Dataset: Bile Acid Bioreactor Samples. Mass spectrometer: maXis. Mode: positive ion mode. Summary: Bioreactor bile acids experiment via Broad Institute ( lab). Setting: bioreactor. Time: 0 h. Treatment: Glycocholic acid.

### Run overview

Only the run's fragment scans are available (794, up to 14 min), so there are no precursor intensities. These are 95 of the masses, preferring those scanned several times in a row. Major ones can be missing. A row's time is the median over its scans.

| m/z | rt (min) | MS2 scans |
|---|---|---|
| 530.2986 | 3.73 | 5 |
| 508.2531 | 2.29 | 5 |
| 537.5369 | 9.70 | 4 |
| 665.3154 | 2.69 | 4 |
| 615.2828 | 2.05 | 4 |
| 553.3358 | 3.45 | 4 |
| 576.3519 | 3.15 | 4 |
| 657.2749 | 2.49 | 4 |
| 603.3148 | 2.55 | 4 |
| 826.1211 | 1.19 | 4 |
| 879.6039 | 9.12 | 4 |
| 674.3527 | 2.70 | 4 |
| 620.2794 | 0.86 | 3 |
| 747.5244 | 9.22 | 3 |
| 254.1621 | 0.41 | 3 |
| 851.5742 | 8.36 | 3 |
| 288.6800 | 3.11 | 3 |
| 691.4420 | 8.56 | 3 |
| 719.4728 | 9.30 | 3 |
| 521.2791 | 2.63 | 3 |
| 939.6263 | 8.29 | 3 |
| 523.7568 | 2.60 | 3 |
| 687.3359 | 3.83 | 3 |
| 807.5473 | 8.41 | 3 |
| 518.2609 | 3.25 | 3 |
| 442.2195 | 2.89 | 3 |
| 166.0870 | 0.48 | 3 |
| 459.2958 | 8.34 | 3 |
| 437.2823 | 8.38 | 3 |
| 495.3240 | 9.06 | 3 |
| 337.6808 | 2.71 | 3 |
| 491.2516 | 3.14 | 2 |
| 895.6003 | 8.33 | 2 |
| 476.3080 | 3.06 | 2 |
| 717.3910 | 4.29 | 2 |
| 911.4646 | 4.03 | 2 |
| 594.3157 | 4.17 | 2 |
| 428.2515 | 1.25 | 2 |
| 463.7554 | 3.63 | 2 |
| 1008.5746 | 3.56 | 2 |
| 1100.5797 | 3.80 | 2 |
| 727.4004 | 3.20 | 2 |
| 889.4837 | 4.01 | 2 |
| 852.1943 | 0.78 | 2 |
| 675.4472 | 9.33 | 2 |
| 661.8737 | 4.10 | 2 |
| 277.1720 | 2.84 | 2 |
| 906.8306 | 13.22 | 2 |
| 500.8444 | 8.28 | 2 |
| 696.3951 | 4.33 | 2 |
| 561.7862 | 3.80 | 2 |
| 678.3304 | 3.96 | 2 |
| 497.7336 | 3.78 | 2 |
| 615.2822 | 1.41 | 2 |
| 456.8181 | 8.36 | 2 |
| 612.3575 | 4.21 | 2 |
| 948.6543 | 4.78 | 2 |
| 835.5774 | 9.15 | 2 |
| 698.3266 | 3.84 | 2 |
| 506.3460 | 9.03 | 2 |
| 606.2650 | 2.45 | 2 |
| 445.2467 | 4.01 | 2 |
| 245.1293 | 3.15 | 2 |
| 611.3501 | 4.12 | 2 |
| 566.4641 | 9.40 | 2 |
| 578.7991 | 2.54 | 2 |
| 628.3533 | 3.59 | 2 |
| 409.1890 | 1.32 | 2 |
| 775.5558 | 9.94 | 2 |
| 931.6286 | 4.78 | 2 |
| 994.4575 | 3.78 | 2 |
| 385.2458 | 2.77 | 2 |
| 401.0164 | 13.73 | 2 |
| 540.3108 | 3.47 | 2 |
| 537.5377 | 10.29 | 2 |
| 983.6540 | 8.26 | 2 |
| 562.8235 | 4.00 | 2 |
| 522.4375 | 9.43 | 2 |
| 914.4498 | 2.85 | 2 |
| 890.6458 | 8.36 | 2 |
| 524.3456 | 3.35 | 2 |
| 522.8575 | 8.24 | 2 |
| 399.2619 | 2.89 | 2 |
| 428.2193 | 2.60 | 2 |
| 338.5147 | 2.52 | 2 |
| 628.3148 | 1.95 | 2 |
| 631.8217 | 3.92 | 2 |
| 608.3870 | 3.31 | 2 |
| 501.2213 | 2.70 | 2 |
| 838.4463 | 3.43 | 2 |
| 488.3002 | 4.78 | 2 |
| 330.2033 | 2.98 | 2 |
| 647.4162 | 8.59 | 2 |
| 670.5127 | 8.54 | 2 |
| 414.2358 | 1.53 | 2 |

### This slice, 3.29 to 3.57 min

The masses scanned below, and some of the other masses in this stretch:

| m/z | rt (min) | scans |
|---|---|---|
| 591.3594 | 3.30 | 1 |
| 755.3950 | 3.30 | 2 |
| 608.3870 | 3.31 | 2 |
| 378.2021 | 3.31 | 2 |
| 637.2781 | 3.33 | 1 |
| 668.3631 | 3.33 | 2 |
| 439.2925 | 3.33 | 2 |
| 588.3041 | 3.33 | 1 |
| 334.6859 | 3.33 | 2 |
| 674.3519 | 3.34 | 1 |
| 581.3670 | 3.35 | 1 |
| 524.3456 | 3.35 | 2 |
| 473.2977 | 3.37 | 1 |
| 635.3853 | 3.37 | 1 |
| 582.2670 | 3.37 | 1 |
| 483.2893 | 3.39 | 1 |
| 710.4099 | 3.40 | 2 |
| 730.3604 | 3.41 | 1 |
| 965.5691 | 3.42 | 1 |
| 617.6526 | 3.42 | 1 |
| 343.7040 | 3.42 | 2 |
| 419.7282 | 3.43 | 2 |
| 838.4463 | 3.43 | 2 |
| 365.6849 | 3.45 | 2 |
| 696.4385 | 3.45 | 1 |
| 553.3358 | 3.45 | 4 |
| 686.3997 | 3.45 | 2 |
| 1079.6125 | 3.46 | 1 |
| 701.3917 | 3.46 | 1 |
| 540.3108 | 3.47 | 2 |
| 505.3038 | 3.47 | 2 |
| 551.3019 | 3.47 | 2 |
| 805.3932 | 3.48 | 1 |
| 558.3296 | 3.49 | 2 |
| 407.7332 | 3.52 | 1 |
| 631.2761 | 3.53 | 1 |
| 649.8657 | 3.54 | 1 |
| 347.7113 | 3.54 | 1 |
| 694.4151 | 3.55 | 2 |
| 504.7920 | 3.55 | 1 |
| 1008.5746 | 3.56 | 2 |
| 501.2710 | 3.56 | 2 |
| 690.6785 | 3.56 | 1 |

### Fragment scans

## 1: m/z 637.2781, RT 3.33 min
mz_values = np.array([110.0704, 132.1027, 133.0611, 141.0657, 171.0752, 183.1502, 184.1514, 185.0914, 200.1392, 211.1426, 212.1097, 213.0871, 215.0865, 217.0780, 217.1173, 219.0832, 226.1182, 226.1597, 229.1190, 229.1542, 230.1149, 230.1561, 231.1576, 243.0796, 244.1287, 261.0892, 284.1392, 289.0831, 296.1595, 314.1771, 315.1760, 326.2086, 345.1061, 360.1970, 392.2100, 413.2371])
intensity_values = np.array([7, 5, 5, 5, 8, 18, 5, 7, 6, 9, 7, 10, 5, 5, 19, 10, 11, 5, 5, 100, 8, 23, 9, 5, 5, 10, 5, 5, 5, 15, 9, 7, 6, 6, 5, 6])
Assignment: Tentative composition C26H45N4O12S+. (p = 0.54).
Assigned peaks:
  110.0704: C5H8N3+
  132.1027: C6H14NO2+
  133.0611: C4H9N2O3+
  141.0657: C6H9N2O2+
  171.0752: C7H11N2O3+
  183.1502: C10H19N2O+
  185.0914: C8H13N2O3+
  200.1392: C9H18N3O2+
  211.1426: C11H19N2O2+
  212.1097: C11H18NOS+
  213.0871: C9H13N2O4+
  217.1173: C9H17N2O4+
  219.0832: C13H15OS+
  226.1182: C10H16N3O3+
  229.1190: C10H17N2O4+
  229.1542: C11H21N2O3+
  244.1287: C10H18N3O4+
  296.1595: C14H22N3O4+

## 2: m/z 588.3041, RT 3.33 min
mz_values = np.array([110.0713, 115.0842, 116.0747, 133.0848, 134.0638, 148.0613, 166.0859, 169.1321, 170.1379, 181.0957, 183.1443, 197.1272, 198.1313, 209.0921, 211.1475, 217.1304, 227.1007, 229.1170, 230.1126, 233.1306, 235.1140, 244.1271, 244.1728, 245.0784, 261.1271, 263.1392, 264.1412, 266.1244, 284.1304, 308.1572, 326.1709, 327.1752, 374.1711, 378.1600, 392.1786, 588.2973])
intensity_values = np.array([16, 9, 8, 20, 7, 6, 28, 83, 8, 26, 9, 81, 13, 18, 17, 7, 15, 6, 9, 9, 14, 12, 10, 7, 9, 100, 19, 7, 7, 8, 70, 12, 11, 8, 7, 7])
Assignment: Tentatively CC(C)C(NC(=O)C1CCCN1)C(=O)NC(CCC(=O)O)C(=O)N1CCCC1C(=O)NC(Cc1ccccc1)C(=O)O or a related isomer (C29H41N5O8, [M+H]+). (p = 0.51).
Assigned peaks:
  110.0713: C5H8N3+
  166.0859: C9H12NO2+
  197.1272: C10H17N2O2+
  209.0921: C10H13N2O3+
  211.1475: C16H19+
  217.1304: C8H17N4O3+
  229.1170: C10H17N2O4+
  230.1126: C9H16N3O4+
  235.1140: C17H15O+
  261.1271: C19H17O+
  263.1392: C14H19N2O3+
  326.1709: C15H24N3O5+
  378.1600: C13H24N5O8+
  588.2973: C29H42N5O8+ precursor
Structure candidates for C29H41N5O8 [M+H]+, most likely first:
  CC(C)C(NC(=O)C1CCCN1)C(=O)NC(CCC(=O)O)C(=O)N1CCCC1C(=O)NC(Cc1ccccc1)C(=O)O: 0.38
  CC(C)C(N)C(=O)N1CCCC1C(=O)NC(CCC(=O)O)C(=O)N1CCCC1C(=O)NC(Cc1ccccc1)C(=O)O (in silico): 0.04
  something else: 0.58

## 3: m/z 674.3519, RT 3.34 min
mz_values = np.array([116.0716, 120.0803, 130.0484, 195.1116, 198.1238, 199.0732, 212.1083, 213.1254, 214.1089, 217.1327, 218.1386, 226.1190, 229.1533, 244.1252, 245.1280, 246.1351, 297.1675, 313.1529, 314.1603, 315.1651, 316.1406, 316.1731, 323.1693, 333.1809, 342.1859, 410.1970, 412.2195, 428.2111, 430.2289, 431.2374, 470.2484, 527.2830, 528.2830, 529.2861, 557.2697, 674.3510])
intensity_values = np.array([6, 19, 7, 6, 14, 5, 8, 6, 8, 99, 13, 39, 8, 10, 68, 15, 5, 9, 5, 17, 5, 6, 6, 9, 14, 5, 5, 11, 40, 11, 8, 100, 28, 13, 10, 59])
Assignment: [M+H]+ of C32H47N7O9; probably CC(C)C(NC(=O)C(CO)NC(=O)C(CCC(N)=O)NC(=O)C1CCCN1C(=O)C1CCCN1C(=O)C(N)Cc1ccccc1)C(=O)O or a near isomer. (p = 0.72). Likely class: Polypeptides.
Assigned peaks:
  116.0716: C5H10NO2+
  120.0803: C8H10N+
  195.1116: C10H15N2O2+
  198.1238: C9H16N3O2+
  217.1327: C13H17N2O+
  226.1190: C10H16N3O3+
  229.1533: C11H21N2O3+
  244.1252: C5H18N5O6+
  245.1280: C14H17N2O2+
  674.3510: C32H48N7O9+ precursor

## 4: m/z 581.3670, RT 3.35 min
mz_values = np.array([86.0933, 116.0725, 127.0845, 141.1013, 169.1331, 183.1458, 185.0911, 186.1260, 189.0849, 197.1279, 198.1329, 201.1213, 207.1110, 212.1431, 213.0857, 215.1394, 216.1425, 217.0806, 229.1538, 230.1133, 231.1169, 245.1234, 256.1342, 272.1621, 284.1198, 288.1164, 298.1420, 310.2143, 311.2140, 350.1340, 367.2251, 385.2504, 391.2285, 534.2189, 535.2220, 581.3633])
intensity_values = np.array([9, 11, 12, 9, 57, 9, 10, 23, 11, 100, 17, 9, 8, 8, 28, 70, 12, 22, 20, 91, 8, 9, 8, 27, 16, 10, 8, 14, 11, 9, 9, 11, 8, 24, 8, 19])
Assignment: Tentatively CC(C)CC(NC(=O)C(NC(=O)C1CCCN1)C(C)C)C(=O)NCC(=O)N1CCCC1C(=O)NC(C(=O)O)C(C)C or a related isomer (C28H48N6O7, [M+H]+). (p = 0.51).
Assigned peaks:
  141.1013: C7H13N2O+
  169.1331: C9H17N2O+
  185.0911: C8H13N2O3+
  186.1260: C13H16N+
  197.1279: C10H17N2O2+
  212.1431: C15H18N+
  215.1394: C10H19N2O3+
  229.1538: C11H21N2O3+
  230.1133: C9H16N3O4+
  245.1234: C9H17N4O4+
  256.1342: C16H18NO2+
  350.1340: C16H20N3O6+
  367.2251: C19H31N2O5+
  385.2504: C23H33N2O3+ loss of C5H16N4O4
  581.3633: C28H49N6O7+ precursor
Structure candidates for C28H48N6O7 [M+H]+, most likely first:
  CC(C)CC(NC(=O)C(NC(=O)C1CCCN1)C(C)C)C(=O)NCC(=O)N1CCCC1C(=O)NC(C(=O)O)C(C)C: 0.41
  something else: 0.59

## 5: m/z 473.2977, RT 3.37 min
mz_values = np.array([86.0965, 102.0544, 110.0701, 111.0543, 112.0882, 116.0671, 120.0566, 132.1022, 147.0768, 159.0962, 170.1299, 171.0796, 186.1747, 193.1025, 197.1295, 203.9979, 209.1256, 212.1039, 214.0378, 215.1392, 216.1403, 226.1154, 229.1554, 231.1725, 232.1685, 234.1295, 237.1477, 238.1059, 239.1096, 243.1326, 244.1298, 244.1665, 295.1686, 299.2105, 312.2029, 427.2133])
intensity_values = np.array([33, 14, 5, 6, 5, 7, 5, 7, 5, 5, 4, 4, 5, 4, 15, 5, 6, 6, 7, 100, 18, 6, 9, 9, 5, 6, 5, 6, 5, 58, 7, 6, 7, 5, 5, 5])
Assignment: Ion C22H41N4O7+, likely [M+H]+ of C22H40N4O7; structure open. This scan alone may not settle the call. (p = 0.87).
Assigned peaks:
  86.0965: C5H12N+
  102.0544: C4H8NO2+
  110.0701: C5H8N3+
  111.0543: C5H7N2O+
  120.0566: C6H6N3+
  132.1022: C6H14NO2+
  147.0768: C5H11N2O3+
  170.1299: C8H16N3O+
  171.0796: C12H11O+
  193.1025: C15H13+
  197.1295: C10H17N2O2+
  212.1039: C9H14N3O3+
  215.1392: C10H19N2O3+
  229.1554: C11H21N2O3+
  232.1685: C15H22NO+
  234.1295: C17H16N+
  237.1477: C14H21O3+
  239.1096: C9H19O7+
  244.1298: C10H18N3O4+
  244.1665: C11H22N3O3+
  312.2029: C13H30NO7+ loss of C9H11N3

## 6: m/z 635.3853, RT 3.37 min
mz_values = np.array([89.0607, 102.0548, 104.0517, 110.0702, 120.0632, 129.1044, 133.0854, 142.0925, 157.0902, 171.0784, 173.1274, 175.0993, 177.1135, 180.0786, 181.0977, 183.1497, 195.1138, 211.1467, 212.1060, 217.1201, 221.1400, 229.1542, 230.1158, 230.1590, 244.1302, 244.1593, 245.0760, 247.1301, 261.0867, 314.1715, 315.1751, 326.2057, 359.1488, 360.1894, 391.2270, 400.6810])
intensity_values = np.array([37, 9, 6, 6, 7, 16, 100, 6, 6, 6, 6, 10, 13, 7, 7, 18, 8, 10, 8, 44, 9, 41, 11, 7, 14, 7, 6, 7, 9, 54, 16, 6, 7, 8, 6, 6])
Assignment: Likely HO-PEG14-OH, OCCOCCOCCOCCOCCOCCOCCOCCOCCOCCOCCOCCOCCOCCO (C28H58O15, [M+H]+). (p = 0.83).
Assigned peaks:
  89.0607: C4H9O2+
  133.0854: C6H13O3+
  171.0784: C12H11O+
  177.1135: C8H17O4+
  211.1467: C16H19+
  217.1201: C14H17O2+
  221.1400: C10H21O5+
  247.1301: C15H19O3+
Structure candidates for C28H58O15 [M+H]+, most likely first:
  HO-PEG14-OH, OCCOCCOCCOCCOCCOCCOCCOCCOCCOCCOCCOCCOCCOCCO: 0.83
  something else: 0.17

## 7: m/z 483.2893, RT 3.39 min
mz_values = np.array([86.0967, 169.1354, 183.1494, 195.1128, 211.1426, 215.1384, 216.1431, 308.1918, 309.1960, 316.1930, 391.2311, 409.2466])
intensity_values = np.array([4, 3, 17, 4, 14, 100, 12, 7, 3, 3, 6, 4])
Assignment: Candidate ion formulas, none certain: C25H43N2O5S+, score 0.08. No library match.

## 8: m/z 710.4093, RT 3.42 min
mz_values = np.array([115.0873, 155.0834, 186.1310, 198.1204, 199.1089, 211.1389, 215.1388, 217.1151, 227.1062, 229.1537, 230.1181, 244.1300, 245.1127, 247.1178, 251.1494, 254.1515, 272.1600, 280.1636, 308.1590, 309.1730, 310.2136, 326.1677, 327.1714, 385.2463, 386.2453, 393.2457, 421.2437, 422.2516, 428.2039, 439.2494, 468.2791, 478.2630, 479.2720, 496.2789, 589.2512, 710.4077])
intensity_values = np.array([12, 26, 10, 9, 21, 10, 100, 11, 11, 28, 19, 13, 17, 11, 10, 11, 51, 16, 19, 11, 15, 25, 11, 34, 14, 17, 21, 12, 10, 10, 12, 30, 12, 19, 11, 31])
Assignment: Tentatively CC(C)CC(NC(=O)C(NC(=O)C1CCCN1C(=O)C(N)CCC(=O)O)C(C)C)C(=O)NCC(=O)N1CCCC1C(=O)NC(C(=O)O)C(C)C or a related isomer (C33H55N7O10, [M+H]+). (p = 0.58). Likely class: Polypeptides. This scan alone may not settle the call.
Assigned peaks:
  115.0873: C5H11N2O+
  199.1089: C9H15N2O3+
  211.1389: C6H19N4O4+
  215.1388: C10H19N2O3+
  229.1537: C11H21N2O3+
  496.2789: C23H38N5O7+
  710.4077: C33H56N7O10+ precursor

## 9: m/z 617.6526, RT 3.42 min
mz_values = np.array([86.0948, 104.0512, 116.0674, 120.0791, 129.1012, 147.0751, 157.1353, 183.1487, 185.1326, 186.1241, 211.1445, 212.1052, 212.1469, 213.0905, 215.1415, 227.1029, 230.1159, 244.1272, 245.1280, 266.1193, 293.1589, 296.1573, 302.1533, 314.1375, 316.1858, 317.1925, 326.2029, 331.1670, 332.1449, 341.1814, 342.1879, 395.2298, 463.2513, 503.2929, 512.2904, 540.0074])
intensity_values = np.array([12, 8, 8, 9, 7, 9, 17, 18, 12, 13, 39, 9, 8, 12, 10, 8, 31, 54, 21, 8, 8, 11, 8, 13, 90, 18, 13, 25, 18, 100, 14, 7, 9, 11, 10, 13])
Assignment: Low-mass fragments fit 157.1353 C8H17N2O+, 86.0948 C5H12N+. No formula scored well. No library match.

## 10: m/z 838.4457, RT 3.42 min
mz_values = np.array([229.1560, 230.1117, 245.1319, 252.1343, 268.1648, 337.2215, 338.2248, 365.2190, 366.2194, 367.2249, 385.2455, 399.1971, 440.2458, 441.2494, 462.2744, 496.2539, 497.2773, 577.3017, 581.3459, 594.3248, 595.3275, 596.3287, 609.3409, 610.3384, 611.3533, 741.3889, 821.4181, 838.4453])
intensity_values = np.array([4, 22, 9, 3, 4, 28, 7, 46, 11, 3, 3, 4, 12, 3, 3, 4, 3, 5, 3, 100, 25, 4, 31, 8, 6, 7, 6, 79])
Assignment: Tentatively CCC(C)C(NC(=O)C1CCCN1C(=O)CNC(=O)C1CCCN1C(=O)C(Cc1ccccc1)NC(=O)C1CCCN1)C(=O)N1CCCC1C(=O)NC(CC(N)=O)C(=O)O or a related isomer (C41H59N9O10, [M+H]+). (p = 0.51). Likely class: Peptidomimetics.
Assigned peaks:
  821.4181: C41H57N8O10+ loss of NH3
  838.4453: C41H60N9O10+ precursor

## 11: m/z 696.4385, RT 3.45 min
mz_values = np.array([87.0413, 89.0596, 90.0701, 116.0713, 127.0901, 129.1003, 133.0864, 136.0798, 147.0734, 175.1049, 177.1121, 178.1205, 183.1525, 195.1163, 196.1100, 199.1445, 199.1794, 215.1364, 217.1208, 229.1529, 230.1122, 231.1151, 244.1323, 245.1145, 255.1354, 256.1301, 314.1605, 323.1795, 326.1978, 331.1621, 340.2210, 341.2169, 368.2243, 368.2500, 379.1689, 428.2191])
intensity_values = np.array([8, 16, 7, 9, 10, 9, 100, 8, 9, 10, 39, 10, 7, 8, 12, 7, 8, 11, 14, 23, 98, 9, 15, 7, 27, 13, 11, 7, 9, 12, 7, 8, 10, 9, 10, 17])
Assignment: [M+NH4]+ of C30H62O16; best candidate, uncertain: HO-PEG15-OH, OCCOCCOCCOCCOCCOCCOCCOCCOCCOCCOCCOCCOCCOCCOCCO. This scan alone may not settle the call. (p = 0.67).
Assigned peaks:
  89.0596: C4H9O2+
  133.0864: C6H13O3+
  177.1121: C8H17O4+
  195.1163: C15H15+
  217.1208: C14H17O2+
  244.1323: C15H18NO2+
  245.1145: C15H17O3+
  255.1354: C17H19O2+
  314.1605: C15H24NO6+
  323.1795: C25H23+
  326.1978: C17H28NO5+
  341.2169: C15H33O8+
Structure candidates for C30H62O16 [M+NH4]+, most likely first:
  HO-PEG15-OH, OCCOCCOCCOCCOCCOCCOCCOCCOCCOCCOCCOCCOCCOCCOCCO: 0.67
  something else: 0.33

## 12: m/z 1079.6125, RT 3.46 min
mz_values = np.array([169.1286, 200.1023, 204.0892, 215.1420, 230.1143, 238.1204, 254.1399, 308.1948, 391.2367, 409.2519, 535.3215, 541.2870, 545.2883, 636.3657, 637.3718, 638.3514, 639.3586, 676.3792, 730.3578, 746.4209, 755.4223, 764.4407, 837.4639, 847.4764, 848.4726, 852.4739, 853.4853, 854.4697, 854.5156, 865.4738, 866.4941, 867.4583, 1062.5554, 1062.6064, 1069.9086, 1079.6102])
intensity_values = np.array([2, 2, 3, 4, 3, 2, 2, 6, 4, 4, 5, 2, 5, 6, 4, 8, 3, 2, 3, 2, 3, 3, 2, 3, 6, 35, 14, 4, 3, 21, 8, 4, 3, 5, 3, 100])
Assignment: Tentative composition C49H83N12O15+. (p = 0.59).
Assigned peaks:
  215.1420: C15H19O+
  1079.6102: C49H83N12O15+ precursor
Structure candidates for C49H82N12O15 [M+H]+, most likely first:
  CCC(C)C(NC(=O)C(N)CC(N)=O)C(=O)N1CCCC1C(=O)N1CCCC1C(=O)NC(CC(C)C)C(=O)NC(C(=O)NC(CCC(N)=O)C(=O)NC(C(=O)N1CCCC1C(=O)NC(C(=O)O)C(C)C)C(C)O)C(C)O: 0.10
  something else: 0.90

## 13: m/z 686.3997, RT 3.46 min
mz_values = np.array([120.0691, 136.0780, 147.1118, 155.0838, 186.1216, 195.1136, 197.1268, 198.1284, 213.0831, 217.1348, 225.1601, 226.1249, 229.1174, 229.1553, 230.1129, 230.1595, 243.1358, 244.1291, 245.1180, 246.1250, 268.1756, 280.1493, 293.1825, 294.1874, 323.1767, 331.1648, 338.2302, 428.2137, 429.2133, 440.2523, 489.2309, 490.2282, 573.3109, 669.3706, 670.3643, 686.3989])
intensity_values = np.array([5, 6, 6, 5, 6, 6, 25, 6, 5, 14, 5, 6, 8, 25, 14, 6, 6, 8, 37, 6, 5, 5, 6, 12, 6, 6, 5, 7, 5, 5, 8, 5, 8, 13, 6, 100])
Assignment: Tentatively CCC(C)C(NC(=O)C1CCCN1C(=O)C(Cc1ccccc1)NC(=O)C1CCCN1C(=O)CNC(=O)C(N)CCCNC(=N)N)C(=O)O or a related isomer (C33H51N9O7, [M+H]+). (p = 0.64). Likely class: Polypeptides. This scan alone may not settle the call.
Assigned peaks:
  155.0838: C12H11+
  195.1136: C10H15N2O2+
  217.1348: C13H17N2O+
  225.1601: C12H21N2O2+
  229.1553: C11H21N2O3+
  490.2282: C23H32N5O7+ loss of C10H20N4
  573.3109: C27H41N8O6+ loss of C6H11NO
  669.3706: C33H49N8O7+ loss of NH3
  670.3643: C32H48N9O7+ loss of CH4
  686.3989: C33H52N9O7+ precursor

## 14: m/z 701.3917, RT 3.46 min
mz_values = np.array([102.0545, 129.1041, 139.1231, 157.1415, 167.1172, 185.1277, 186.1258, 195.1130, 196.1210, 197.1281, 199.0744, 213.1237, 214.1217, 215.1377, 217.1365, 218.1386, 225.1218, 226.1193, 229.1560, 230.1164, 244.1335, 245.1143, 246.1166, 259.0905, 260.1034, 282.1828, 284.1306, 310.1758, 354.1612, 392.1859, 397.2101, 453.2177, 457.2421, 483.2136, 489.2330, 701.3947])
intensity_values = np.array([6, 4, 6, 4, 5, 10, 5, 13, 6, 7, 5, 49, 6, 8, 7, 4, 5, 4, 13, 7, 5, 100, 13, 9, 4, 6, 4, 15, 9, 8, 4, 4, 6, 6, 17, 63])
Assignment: Comes out with scan 11, and together they fit one molecule, C30H62O16, as [M+NH4]+ there and [M+Na]+ here. [M+Na]+ of C30H62O16; best candidate, uncertain: HO-PEG15-OH, OCCOCCOCCOCCOCCOCCOCCOCCOCCOCCOCCOCCOCCOCCOCCO. (p = 0.67) Likely class: Organooxygen compounds. This ion alone may not settle the call.

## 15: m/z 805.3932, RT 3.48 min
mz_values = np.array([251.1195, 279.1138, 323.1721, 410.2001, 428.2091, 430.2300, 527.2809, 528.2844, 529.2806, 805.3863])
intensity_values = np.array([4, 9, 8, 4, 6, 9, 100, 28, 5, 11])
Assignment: Ion C37H57N8O10S+, likely [M+H]+ of C37H56N8O10S; structure open. (p = 0.85).
Structure candidates for C37H56N8O10S [M+H]+, most likely first:
  CSCCC(N)C(=O)NC(Cc1ccccc1)C(=O)N1CCCC1C(=O)N1CCCC1C(=O)NC(CCC(N)=O)C(=O)NC(CO)C(=O)NC(C(=O)O)C(C)C (in silico): 0.21
  something else: 0.79

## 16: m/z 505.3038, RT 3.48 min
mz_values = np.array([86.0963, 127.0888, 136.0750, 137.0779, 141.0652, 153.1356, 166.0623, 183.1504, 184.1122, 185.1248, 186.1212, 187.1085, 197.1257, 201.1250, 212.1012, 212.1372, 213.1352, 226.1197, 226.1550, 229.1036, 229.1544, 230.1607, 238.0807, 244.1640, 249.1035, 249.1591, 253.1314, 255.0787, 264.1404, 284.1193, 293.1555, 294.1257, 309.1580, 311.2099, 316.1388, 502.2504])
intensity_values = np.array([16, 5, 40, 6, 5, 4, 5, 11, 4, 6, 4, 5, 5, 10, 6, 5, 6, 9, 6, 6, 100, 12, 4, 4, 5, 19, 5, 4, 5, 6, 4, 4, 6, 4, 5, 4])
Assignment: Tentatively CCC(C)C(NC(=O)C1CCCN1C(=O)C(NC(=O)C(N)Cc1ccc(O)cc1)C(C)CC)C(=O)O or a related isomer (C26H40N4O6, [M+H]+). This scan alone may not settle the call. (p = 0.52).
Assigned peaks:
  86.0963: C5H12N+
  136.0750: C8H10NO+
  141.0652: C6H9N2O2+
  183.1504: C10H19N2O+
  184.1122: C13H14N+
  187.1085: C8H15N2O3+
  197.1257: C5H17N4O4+
  212.1012: C9H14N3O3+
  212.1372: C10H18N3O2+
  213.1352: C9H17N4O2+
  226.1197: C10H16N3O3+
  226.1550: C11H20N3O2+
  229.1036: C18H13+
  229.1544: C11H21N2O3+
  238.0807: C10H12N3O4+
  249.1035: C16H13N2O+
  249.1591: C14H21N2O2+
  264.1404: C18H18NO+
  309.1580: C14H21N4O4+ loss of C12H20O2
Structure candidates for C26H40N4O6 [M+H]+, most likely first:
  CCC(C)C(NC(=O)C1CCCN1C(=O)C(NC(=O)C(N)Cc1ccc(O)cc1)C(C)CC)C(=O)O: 0.34
  CCC(C)C(NC(=O)C1CCCN1C(=O)C(CC(C)C)NC(=O)C(N)Cc1ccc(O)cc1)C(=O)O (in silico): 0.03
  something else: 0.63

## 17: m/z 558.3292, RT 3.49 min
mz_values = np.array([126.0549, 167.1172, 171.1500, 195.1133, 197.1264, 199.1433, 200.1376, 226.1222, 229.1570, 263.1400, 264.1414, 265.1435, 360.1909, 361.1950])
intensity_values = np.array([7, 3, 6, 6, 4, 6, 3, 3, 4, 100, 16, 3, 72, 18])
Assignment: [M+H]+ of C29H43N5O6; probably CC(C)C(N)C(=O)NC(C(=O)N1CCCC1C(=O)N1CCCC1C(=O)NC(Cc1ccccc1)C(=O)O)C(C)C or a near isomer. (p = 0.76). Likely class: Polypeptides.
Assigned peaks:
  126.0549: C6H8NO2+
  171.1500: C9H19N2O+
  195.1133: C10H15N2O2+
  199.1433: C10H19N2O2+

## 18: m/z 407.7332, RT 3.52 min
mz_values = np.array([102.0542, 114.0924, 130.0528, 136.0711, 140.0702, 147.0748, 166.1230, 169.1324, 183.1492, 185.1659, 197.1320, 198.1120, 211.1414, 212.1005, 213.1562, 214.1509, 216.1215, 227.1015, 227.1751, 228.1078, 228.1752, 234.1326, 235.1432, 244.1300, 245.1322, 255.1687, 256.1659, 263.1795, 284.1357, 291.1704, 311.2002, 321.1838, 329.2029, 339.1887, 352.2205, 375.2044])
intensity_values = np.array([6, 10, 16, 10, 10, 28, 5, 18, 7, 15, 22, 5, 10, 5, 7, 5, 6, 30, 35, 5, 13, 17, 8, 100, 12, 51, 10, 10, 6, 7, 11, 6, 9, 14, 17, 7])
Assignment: Low-mass fragments fit 147.0748 C5H11N2O3+, 102.0542 C4H8NO2+. No formula scored well. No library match.

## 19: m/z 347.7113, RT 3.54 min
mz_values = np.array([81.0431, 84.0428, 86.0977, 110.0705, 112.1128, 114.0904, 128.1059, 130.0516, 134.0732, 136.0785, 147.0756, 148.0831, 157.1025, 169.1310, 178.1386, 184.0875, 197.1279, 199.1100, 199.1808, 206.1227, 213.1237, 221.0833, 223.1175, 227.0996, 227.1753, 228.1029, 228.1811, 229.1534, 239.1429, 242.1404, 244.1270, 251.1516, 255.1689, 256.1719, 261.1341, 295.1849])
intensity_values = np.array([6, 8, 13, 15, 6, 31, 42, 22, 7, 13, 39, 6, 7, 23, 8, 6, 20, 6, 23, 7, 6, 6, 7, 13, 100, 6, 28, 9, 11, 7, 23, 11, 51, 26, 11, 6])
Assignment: Low-mass fragments fit 112.1128 C7H14N+, 86.0977 C5H12N+. No formula scored well. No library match.

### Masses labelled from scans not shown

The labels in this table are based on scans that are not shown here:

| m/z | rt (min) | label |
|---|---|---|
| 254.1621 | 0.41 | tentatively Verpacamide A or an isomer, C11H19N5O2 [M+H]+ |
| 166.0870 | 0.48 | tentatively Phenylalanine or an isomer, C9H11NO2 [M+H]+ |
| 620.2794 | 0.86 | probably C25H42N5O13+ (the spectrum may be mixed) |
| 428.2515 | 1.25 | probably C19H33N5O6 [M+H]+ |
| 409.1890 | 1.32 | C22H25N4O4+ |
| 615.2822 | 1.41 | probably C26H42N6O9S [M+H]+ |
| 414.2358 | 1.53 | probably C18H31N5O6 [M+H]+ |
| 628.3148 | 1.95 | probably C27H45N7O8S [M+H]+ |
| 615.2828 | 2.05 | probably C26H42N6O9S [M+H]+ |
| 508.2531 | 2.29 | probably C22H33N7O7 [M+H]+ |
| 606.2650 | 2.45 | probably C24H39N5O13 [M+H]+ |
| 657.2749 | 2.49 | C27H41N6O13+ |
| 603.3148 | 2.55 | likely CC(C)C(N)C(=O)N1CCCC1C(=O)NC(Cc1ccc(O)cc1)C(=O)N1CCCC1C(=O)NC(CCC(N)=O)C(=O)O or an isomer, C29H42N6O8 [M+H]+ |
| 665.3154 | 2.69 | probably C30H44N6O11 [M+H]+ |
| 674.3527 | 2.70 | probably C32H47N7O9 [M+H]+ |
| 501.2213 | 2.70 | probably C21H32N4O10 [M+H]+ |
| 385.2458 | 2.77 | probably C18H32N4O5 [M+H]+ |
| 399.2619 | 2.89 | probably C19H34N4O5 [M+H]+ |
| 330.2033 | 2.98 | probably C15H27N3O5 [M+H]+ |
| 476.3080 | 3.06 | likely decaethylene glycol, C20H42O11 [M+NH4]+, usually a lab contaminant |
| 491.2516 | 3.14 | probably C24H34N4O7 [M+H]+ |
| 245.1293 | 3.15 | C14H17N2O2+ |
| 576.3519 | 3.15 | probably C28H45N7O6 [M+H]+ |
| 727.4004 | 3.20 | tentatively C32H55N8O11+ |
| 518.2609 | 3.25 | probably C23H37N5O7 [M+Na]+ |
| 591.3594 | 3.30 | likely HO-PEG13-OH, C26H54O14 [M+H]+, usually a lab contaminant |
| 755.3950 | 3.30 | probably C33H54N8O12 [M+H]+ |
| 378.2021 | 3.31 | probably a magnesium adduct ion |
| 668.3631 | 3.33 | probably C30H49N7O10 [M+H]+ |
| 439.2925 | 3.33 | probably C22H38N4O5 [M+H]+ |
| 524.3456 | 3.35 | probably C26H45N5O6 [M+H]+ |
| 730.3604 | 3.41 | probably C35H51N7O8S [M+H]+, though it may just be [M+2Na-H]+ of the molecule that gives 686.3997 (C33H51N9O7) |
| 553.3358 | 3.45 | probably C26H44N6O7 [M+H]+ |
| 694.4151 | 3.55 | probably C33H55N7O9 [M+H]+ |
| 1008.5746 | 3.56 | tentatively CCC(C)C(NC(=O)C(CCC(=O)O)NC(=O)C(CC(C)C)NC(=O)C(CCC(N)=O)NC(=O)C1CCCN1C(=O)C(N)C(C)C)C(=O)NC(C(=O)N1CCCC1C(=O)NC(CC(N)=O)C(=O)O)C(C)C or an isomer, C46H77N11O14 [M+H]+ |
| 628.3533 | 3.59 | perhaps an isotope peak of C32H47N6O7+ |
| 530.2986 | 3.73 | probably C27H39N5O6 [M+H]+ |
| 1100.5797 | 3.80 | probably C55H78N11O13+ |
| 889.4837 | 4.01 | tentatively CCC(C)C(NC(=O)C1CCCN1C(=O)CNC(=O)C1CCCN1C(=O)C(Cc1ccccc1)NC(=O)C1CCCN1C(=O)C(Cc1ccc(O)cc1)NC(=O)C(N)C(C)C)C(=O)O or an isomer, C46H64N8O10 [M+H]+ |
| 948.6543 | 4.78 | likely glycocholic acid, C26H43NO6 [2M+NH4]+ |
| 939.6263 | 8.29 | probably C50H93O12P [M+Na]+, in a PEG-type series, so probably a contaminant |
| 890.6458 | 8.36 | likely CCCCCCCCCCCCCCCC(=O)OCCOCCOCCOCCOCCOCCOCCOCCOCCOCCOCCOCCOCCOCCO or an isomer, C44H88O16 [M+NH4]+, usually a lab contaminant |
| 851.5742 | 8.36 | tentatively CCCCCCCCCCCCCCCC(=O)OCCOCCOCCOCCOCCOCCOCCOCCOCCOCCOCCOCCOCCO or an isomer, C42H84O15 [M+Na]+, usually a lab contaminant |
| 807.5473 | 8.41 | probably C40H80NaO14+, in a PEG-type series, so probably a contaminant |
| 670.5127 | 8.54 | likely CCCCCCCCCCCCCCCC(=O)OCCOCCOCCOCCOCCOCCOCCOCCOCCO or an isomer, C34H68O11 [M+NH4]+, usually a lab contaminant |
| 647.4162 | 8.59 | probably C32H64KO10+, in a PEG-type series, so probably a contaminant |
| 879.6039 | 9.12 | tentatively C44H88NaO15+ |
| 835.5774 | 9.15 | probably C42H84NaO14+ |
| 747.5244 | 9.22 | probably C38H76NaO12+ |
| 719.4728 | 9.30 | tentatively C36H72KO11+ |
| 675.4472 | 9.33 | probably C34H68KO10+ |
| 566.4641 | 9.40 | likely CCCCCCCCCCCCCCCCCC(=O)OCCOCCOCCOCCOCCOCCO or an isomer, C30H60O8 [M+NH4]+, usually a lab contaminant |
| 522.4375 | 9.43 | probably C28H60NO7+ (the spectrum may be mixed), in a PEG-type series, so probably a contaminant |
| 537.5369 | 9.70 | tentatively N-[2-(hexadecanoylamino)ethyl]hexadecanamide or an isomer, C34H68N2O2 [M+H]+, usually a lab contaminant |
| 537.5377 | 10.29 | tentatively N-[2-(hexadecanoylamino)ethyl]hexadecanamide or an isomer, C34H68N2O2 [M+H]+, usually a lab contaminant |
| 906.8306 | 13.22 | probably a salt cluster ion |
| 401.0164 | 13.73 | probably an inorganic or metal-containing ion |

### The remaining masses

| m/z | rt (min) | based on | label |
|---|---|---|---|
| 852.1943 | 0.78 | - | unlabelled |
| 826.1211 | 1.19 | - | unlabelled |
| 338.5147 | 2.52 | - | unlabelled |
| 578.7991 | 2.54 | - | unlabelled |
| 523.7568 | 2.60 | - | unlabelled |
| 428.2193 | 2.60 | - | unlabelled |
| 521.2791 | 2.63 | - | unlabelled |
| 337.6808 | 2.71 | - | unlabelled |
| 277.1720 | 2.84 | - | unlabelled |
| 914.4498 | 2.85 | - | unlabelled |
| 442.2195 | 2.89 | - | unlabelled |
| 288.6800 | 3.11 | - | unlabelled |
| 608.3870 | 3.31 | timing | probably [M+NH4]+ of the molecule that gives 591.3594 (likely HO-PEG13-OH), usually a lab contaminant |
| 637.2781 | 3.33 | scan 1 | tentatively C26H45N4O12S+ |
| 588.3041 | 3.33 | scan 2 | tentatively CC(C)C(NC(=O)C1CCCN1)C(=O)NC(CCC(=O)O)C(=O)N1CCCC1C(=O)NC(Cc1ccccc1)C(=O)O or an isomer, C29H41N5O8 [M+H]+ |
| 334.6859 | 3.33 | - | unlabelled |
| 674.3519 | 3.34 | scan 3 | likely CC(C)C(NC(=O)C(CO)NC(=O)C(CCC(N)=O)NC(=O)C1CCCN1C(=O)C1CCCN1C(=O)C(N)Cc1ccccc1)C(=O)O or an isomer, C32H47N7O9 [M+H]+ |
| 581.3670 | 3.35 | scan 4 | tentatively CC(C)CC(NC(=O)C(NC(=O)C1CCCN1)C(C)C)C(=O)NCC(=O)N1CCCC1C(=O)NC(C(=O)O)C(C)C or an isomer, C28H48N6O7 [M+H]+ |
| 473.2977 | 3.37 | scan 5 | probably C22H40N4O7 [M+H]+ |
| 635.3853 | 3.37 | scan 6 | likely HO-PEG14-OH, C28H58O15 [M+H]+, usually a lab contaminant |
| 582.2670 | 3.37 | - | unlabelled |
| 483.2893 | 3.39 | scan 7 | unlabelled |
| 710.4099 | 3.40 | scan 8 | tentatively CC(C)CC(NC(=O)C(NC(=O)C1CCCN1C(=O)C(N)CCC(=O)O)C(C)C)C(=O)NCC(=O)N1CCCC1C(=O)NC(C(=O)O)C(C)C or an isomer, C33H55N7O10 [M+H]+ |
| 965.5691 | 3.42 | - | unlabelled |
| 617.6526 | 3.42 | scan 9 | unlabelled |
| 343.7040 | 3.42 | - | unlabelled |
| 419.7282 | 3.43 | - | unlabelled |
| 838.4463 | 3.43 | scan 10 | tentatively CCC(C)C(NC(=O)C1CCCN1C(=O)CNC(=O)C1CCCN1C(=O)C(Cc1ccccc1)NC(=O)C1CCCN1)C(=O)N1CCCC1C(=O)NC(CC(N)=O)C(=O)O or an isomer, C41H59N9O10 [M+H]+ |
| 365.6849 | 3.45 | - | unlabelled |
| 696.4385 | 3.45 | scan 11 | tentatively HO-PEG15-OH, C30H62O16 [M+NH4]+, usually a lab contaminant |
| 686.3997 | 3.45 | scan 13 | tentatively CCC(C)C(NC(=O)C1CCCN1C(=O)C(Cc1ccccc1)NC(=O)C1CCCN1C(=O)CNC(=O)C(N)CCCNC(=N)N)C(=O)O or an isomer, C33H51N9O7 [M+H]+ |
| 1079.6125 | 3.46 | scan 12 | tentatively C49H83N12O15+ |
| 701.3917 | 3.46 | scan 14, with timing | probably [M+Na]+ of the molecule that gives 696.4385 (tentatively HO-PEG15-OH), usually a lab contaminant |
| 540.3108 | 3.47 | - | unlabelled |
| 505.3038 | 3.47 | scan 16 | tentatively CCC(C)C(NC(=O)C1CCCN1C(=O)C(NC(=O)C(N)Cc1ccc(O)cc1)C(C)CC)C(=O)O or an isomer, C26H40N4O6 [M+H]+ |
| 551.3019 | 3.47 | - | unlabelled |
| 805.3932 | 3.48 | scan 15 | probably C37H56N8O10S [M+H]+ |
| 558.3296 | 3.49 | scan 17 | likely CC(C)C(N)C(=O)NC(C(=O)N1CCCC1C(=O)N1CCCC1C(=O)NC(Cc1ccccc1)C(=O)O)C(C)C or an isomer, C29H43N5O6 [M+H]+ |
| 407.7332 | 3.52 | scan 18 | unlabelled |
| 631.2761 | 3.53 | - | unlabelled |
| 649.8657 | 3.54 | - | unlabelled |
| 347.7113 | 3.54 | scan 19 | unlabelled |
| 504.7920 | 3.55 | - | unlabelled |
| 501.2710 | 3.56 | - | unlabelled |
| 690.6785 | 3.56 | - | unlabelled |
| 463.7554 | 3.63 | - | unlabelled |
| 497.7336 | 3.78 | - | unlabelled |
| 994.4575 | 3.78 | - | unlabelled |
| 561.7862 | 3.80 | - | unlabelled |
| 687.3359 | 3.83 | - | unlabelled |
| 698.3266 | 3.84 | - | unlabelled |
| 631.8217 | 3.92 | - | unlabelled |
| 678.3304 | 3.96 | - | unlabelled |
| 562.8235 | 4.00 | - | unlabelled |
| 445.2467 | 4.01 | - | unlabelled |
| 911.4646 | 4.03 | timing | probably [M+Na]+ of the molecule that gives 889.4837 (C46H64N8O10) |
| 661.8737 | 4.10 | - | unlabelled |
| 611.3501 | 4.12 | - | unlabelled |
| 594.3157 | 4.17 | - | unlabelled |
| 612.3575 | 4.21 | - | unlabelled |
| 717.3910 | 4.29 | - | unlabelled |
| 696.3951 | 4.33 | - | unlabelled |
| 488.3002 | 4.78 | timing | probably [M+Na]+ of the molecule that gives 948.6543 (likely glycocholic acid) |
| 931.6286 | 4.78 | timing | probably [2M+H]+ of the molecule that gives 948.6543 (likely glycocholic acid) |
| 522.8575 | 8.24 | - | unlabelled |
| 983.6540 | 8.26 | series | probably a PEG-type polymer or detergent, in a series 44.026 Da apart in neutral mass |
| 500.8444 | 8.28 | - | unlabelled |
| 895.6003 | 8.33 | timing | probably [M+Na]+ of the molecule that gives 890.6458 (C44H88O16), usually a lab contaminant |
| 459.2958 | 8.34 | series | probably a PEG-type polymer or detergent, in a series 44.026 Da apart in neutral mass |
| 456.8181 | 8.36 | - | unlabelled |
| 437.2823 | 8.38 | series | probably a PEG-type polymer or detergent, in a series 44.026 Da apart in neutral mass |
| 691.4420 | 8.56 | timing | probably [M+K]+ of the molecule that gives 670.5127 (C34H68O11), usually a lab contaminant |
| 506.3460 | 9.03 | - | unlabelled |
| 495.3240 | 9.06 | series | probably a PEG-type polymer or detergent, in a series 44.026 Da apart in neutral mass |
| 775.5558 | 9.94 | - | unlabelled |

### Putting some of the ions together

- At 3.30 min, 2 masses probably come from one molecule, likely HO-PEG13-OH (C26H54O14), usually a lab contaminant: 591.3594 [M+H]+ and 608.3870 [M+NH4]+.
- At 3.45 min, 2 masses probably come from one molecule, tentatively HO-PEG15-OH (C30H62O16), usually a lab contaminant: 696.4385 [M+NH4]+ and 701.3917 [M+Na]+.
- At 4.01 min, 2 masses probably come from one molecule, tentatively CCC(C)C(NC(=O)C1CCCN1C(=O)CNC(=O)C1CCCN1C(=O)C(Cc1ccccc1)NC(=O)C1CCCN1C(=O)C(Cc1ccc(O)cc1)NC(=O)C(N)C(C)C)C(=O)O or an isomer (C46H64N8O10): 889.4837 [M+H]+ and 911.4646 [M+Na]+.
- At 4.78 min, 3 masses probably come from one molecule, likely glycocholic acid (C26H43NO6): 948.6543 [2M+NH4]+, 488.3002 [M+Na]+ and 931.6286 [2M+H]+.
- At 8.36 min, 2 masses probably come from one molecule, likely CCCCCCCCCCCCCCCC(=O)OCCOCCOCCOCCOCCOCCOCCOCCOCCOCCOCCOCCOCCOCCO or an isomer (C44H88O16), usually a lab contaminant: 890.6458 [M+NH4]+ and 895.6003 [M+Na]+.
- At 8.54 min, 2 masses probably come from one molecule, likely CCCCCCCCCCCCCCCC(=O)OCCOCCOCCOCCOCCOCCOCCOCCOCCO or an isomer (C34H68O11), usually a lab contaminant: 670.5127 [M+NH4]+ and 691.4420 [M+K]+.